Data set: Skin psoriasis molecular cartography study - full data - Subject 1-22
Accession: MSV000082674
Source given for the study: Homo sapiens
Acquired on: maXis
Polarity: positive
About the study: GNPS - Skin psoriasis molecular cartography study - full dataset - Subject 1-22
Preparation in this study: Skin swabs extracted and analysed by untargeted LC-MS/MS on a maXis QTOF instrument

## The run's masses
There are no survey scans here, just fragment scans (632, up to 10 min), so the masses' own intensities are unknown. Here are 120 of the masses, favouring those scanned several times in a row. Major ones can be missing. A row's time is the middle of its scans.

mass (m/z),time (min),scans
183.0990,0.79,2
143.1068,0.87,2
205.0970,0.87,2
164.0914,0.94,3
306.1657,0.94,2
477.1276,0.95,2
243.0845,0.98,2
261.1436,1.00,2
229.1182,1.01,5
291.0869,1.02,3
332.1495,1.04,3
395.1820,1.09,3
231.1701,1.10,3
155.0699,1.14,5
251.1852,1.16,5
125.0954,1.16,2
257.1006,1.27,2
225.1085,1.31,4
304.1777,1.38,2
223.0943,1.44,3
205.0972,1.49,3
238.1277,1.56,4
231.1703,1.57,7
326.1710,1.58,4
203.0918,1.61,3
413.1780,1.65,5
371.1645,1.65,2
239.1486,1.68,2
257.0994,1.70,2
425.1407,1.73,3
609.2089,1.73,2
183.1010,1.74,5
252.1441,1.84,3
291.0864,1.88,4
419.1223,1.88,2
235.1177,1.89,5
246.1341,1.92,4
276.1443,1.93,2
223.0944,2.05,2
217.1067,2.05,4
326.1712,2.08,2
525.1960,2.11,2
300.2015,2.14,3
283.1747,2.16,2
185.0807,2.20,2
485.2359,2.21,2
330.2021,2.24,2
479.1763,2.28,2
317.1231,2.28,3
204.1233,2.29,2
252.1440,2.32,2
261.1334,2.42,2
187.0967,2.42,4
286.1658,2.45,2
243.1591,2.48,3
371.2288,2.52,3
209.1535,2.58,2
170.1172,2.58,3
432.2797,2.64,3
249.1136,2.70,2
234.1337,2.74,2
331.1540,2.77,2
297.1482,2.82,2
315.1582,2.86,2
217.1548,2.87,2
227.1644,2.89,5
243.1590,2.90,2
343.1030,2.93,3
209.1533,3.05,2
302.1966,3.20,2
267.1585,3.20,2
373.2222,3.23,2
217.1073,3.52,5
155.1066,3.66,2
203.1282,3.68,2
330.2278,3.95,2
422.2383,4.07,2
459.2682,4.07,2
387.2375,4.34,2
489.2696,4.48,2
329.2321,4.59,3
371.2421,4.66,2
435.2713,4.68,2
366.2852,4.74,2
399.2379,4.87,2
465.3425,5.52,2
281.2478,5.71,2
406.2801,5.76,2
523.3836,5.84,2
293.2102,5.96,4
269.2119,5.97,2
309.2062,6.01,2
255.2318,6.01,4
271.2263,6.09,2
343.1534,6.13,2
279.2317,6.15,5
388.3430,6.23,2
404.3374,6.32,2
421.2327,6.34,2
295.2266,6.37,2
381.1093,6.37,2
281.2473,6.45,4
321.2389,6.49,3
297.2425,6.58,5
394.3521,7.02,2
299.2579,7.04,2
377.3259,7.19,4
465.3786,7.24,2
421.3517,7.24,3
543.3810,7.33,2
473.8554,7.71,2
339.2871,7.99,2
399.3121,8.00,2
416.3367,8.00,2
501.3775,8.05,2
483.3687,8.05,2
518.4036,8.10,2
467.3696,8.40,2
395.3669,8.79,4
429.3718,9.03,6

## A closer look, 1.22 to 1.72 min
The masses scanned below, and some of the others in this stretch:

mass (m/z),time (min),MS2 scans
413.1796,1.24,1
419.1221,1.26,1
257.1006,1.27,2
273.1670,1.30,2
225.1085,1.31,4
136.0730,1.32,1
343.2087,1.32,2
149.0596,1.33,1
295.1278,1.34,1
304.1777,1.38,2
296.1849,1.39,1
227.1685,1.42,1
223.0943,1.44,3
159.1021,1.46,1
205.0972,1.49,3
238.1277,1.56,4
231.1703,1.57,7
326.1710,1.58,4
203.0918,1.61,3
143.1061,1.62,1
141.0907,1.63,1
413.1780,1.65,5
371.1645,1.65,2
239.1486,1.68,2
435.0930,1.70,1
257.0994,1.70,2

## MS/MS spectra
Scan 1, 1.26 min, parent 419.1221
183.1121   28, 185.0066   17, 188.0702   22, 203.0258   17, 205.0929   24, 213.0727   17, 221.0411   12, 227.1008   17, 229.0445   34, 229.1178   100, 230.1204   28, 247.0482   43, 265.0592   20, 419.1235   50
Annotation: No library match. Candidate ion formulas, none certain: C21H21F2N2O3S+, score 0.82; C16H24N2O9P+, score 0.10. The first would be C21H20F2N2O3S as [M+H]+.

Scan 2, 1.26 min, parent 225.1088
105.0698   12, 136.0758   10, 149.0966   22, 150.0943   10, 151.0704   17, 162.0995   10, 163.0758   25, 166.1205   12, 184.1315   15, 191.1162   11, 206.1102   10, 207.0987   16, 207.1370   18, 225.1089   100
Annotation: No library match. No confident formula. Precursor loses H2O to 207.0987.

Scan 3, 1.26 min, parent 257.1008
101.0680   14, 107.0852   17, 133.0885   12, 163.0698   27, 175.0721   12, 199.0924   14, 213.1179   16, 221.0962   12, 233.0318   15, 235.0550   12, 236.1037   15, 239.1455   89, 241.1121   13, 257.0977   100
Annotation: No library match. No confident formula. Low-mass fragments fit 107.0852 C8H11+.

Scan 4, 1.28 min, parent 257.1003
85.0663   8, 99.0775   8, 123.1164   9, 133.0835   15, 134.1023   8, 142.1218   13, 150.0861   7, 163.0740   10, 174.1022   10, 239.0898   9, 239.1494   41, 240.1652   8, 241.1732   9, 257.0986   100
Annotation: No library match. No confident formula. Precursor loses H2O to 239.0898. Low-mass fragments fit 123.1164 C9H15+.

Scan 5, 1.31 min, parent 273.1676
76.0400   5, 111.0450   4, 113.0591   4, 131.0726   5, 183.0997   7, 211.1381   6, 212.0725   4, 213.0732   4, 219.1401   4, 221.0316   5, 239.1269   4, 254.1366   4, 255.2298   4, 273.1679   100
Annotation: Ion formula probably C12H26NaO5+. Another ion of the same compound would help confirm this.

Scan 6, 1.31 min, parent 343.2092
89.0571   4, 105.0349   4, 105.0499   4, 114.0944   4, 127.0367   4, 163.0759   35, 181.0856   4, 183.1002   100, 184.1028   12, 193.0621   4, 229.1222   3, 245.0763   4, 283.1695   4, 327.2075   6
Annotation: Ion formula probably C16H32NaO6+. A better scan would help confirm this. (p = 0.90).
Assigned peaks: m/z 127.0367 C4H8NaO3+; m/z 163.0759 C10H11O2+; m/z 181.0856 C10H13O3+

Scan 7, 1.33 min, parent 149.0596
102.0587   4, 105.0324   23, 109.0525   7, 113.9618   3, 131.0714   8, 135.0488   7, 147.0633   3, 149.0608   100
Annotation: Ion C9H9O2+, likely [M+H]+ of C9H8O2; structure open.

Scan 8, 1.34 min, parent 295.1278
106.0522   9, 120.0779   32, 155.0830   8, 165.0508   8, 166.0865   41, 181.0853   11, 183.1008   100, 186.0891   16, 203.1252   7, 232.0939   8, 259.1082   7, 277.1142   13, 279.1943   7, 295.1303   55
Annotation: Ion C14H19N2O5+, likely [M+H]+ of C14H18N2O5; structure open. A better scan would help confirm this. (p = 0.71).
Assigned peaks: m/z 165.0508 C4H9N2O5+; m/z 166.0865 C9H12NO2+; m/z 181.0853 C10H13O3+; m/z 183.1008 C10H15O3+; m/z 259.1082 C14H15N2O3+
Structure candidates for C14H18N2O5 [M+H]+, most likely first: Glutamylphenylalanine, NC(CCC(=O)NC(Cc1ccccc1)C(=O)O)C(=O)O: 0.16; CC(=O)NC(CO)C(=O)NC(Cc1ccccc1)C(=O)O: 0.05; Gaburedin A, O=C(O)CCCNC(=O)NC(Cc1ccccc1)C(=O)O: 0.05; not listed: 0.74

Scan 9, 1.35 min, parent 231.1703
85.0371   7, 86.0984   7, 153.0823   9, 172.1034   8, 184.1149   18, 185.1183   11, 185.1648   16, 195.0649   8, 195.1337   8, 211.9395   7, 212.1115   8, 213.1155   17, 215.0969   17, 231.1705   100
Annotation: Ion formula probably C11H23N2O3+. The call may need more than this one scan.

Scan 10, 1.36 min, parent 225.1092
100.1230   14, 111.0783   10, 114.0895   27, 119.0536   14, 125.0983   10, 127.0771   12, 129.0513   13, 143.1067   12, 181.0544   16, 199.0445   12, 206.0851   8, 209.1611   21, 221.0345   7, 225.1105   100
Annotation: Ion formula probably C10H18NaO4+. The call may need more than this one scan.

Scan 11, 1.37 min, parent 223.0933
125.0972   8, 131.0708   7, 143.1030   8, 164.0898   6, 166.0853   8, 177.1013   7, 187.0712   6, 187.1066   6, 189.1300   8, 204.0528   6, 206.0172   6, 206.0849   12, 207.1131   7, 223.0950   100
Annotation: Ion formula probably C10H16NaO4+. A better scan would help confirm this.

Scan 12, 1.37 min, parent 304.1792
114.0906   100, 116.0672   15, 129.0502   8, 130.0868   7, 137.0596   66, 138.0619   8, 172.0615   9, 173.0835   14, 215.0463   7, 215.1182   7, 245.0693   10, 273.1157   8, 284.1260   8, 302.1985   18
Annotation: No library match. No confident formula. Low-mass fragments fit 130.0868 C6H12NO2+.

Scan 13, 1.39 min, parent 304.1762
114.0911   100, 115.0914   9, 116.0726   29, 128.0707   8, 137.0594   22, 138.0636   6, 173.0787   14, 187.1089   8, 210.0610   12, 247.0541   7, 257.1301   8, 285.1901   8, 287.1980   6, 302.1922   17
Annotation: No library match. No confident formula.

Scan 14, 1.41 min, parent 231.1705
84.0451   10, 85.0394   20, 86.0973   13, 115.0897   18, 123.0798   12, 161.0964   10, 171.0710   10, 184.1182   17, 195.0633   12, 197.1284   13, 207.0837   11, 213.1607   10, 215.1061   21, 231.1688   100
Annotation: Ion formula probably C11H23N2O3+. The call may need more than this one scan.

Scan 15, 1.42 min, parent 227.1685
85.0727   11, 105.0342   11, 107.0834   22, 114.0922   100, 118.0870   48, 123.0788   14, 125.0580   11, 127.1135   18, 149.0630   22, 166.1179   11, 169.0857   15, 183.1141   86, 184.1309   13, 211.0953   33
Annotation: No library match. No confident formula.

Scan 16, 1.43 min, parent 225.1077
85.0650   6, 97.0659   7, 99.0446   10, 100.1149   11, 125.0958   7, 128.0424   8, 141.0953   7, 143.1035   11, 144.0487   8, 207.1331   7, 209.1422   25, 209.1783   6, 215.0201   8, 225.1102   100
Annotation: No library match. No confident formula. Low-mass fragments fit 97.0659 C6H9O+.

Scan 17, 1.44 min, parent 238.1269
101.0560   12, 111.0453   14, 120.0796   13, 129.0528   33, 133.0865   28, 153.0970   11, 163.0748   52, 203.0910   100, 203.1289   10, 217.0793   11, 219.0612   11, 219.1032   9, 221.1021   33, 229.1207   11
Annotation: Ion formula probably C9H20NO6+. A better scan would help confirm this. (p = 0.80).
Assigned peaks: m/z 120.0796 C8H10N+; m/z 133.0865 C6H13O3+; m/z 203.0910 C9H15O5+; m/z 221.1021 C9H17O6+

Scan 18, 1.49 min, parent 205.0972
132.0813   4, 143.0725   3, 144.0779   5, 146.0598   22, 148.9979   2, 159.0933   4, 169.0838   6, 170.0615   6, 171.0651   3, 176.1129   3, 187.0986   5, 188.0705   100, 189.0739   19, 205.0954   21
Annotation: [M+H]+ of C11H12N2O2, probably Tryptophan, NC(Cc1c[nH]c2ccccc12)C(=O)O. A better scan would help confirm this. (p = 0.72).
Assigned peaks: m/z 132.0813 C9H10N+ (piece *Cc1c[nH]c2ccccc12); m/z 146.0598 C9H8NO+; m/z 188.0705 C11H10NO2+; m/z 205.0954 C11H13N2O2+ precursor
Structure candidates for C11H12N2O2 [M+H]+, most likely first: Tryptophan, NC(Cc1c[nH]c2ccccc12)C(=O)O: 0.72; not listed: 0.28

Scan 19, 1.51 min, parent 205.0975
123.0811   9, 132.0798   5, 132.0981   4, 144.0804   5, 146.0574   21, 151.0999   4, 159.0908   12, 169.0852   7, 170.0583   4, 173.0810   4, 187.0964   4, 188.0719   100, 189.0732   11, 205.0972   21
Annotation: [M+H]+ of C11H12N2O2, probably Tryptophan, NC(Cc1c[nH]c2ccccc12)C(=O)O. (p = 0.79). Likely class: Indoles and derivatives. A better scan would help confirm this.
Assigned peaks: m/z 123.0811 C8H11O+; m/z 132.0798 C9H10N+ (piece *Cc1c[nH]c2ccccc12); m/z 144.0804 C10H10N+; m/z 159.0908 C10H11N2+ tryptophan immonium; m/z 188.0719 C11H10NO2+; m/z 205.0972 C11H13N2O2+ precursor
Structure candidates for C11H12N2O2 [M+H]+, most likely first: Tryptophan, NC(Cc1c[nH]c2ccccc12)C(=O)O: 0.79; not listed: 0.21

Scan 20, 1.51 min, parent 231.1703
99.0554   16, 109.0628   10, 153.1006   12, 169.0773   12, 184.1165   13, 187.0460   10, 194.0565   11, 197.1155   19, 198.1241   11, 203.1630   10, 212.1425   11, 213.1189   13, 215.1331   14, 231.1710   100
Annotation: Ion formula probably C11H23N2O3+. A better scan would help confirm this.

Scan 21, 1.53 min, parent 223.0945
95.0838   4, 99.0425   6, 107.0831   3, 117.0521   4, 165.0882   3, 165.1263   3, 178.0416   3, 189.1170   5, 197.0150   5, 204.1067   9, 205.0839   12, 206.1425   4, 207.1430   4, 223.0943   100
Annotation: Ion formula probably C12H15O4+. A better scan would help confirm this.

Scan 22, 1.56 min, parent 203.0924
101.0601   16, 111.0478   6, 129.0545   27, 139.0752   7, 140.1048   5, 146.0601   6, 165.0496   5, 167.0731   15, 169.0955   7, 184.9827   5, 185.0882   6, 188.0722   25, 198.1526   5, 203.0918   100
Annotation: Ion formula probably C9H15O5+. May be an in-source fragment.

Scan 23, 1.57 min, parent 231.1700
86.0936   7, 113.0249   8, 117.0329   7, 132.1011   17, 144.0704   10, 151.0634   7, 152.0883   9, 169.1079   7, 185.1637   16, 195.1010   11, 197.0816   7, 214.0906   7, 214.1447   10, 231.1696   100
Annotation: Ion formula probably C11H23N2O3+.

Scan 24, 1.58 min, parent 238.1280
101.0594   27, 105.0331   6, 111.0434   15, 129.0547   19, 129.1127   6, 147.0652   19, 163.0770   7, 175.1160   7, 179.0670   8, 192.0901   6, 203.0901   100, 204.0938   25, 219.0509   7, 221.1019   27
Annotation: Ion formula probably C9H20NO6+. (p = 0.83).
Assigned peaks: m/z 101.0594 C5H9O2+; m/z 105.0331 C7H5O+; m/z 111.0434 C6H7O2+; m/z 129.0547 C6H9O3+; m/z 147.0652 C6H11O4+; m/z 203.0901 C9H15O5+; m/z 221.1019 C9H17O6+

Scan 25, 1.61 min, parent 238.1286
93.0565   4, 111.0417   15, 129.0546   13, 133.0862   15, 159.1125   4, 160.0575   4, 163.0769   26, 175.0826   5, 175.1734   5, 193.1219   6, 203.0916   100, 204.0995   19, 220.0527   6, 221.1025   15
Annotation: Ion formula probably C9H20NO6+. A better scan would help confirm this. (p = 0.81).
Assigned peaks: m/z 129.0546 C6H9O3+; m/z 133.0862 C6H13O3+; m/z 203.0916 C9H15O5+; m/z 221.1025 C9H17O6+

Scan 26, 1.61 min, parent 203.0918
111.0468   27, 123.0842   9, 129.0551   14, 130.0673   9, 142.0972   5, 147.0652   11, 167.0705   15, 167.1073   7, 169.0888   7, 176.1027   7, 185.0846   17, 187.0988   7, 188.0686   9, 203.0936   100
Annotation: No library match. No confident formula. Precursor loses 2 H2O to 167.0705. Low-mass fragments fit 129.0551 C6H9O3+.

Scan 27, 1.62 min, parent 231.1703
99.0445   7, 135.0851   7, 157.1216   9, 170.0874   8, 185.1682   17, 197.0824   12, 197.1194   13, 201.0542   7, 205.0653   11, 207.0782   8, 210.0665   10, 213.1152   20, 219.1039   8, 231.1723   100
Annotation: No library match. No confident formula. Low-mass fragments fit 99.0445 C5H7O2+.

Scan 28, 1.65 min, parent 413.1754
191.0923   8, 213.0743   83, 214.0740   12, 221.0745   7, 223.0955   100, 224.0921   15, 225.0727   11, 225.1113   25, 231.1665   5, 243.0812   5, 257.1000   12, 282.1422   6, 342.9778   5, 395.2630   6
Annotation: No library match. Candidate ion formulas, none certain: C19H29N2O6S+, score 0.13.

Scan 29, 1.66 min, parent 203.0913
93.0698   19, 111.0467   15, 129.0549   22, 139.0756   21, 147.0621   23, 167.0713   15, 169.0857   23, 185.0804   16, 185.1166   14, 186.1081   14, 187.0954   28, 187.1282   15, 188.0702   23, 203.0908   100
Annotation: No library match. No confident formula. Precursor loses H2O to 185.0804, 2 H2O to 167.0713, CH2O2 + H2O to 139.0756. Low-mass fragments fit 93.0698 C7H9+.

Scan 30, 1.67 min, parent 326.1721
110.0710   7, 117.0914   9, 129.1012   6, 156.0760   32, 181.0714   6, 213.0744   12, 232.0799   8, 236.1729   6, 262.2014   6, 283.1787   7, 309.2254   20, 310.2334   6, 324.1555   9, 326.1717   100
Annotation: Ion formula probably C15H24N3O5+. The call may need more than this one scan.

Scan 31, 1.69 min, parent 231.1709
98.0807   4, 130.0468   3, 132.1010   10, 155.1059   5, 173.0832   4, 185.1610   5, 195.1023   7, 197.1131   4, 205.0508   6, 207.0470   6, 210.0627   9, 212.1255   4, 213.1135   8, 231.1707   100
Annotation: Ion formula probably C11H23N2O3+. A better scan would help confirm this.

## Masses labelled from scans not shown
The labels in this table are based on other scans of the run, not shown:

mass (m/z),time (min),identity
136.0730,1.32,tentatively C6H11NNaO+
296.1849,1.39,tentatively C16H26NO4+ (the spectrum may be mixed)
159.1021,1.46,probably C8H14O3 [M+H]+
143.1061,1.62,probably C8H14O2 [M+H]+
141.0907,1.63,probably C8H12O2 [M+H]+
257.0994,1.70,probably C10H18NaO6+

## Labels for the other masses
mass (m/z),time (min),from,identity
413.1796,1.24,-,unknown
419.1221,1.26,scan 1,unknown
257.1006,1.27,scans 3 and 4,unknown
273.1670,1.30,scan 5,tentatively C12H26NaO5+
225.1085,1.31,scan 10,tentatively C10H18NaO4+
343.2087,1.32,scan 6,tentatively C16H32NaO6+
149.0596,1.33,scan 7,probably C9H8O2 [M+H]+
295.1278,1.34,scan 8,probably C14H18N2O5 [M+H]+
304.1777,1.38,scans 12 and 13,unknown
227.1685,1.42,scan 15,unknown
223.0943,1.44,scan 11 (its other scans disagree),tentatively C10H16NaO4+
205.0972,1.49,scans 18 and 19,"likely Tryptophan, C11H12N2O2 [M+H]+"
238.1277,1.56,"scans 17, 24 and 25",tentatively C9H20NO6+
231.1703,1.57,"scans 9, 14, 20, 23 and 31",tentatively C11H23N2O3+
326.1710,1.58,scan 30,tentatively C15H24N3O5+
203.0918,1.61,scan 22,tentatively C9H15O5+
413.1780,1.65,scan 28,unknown
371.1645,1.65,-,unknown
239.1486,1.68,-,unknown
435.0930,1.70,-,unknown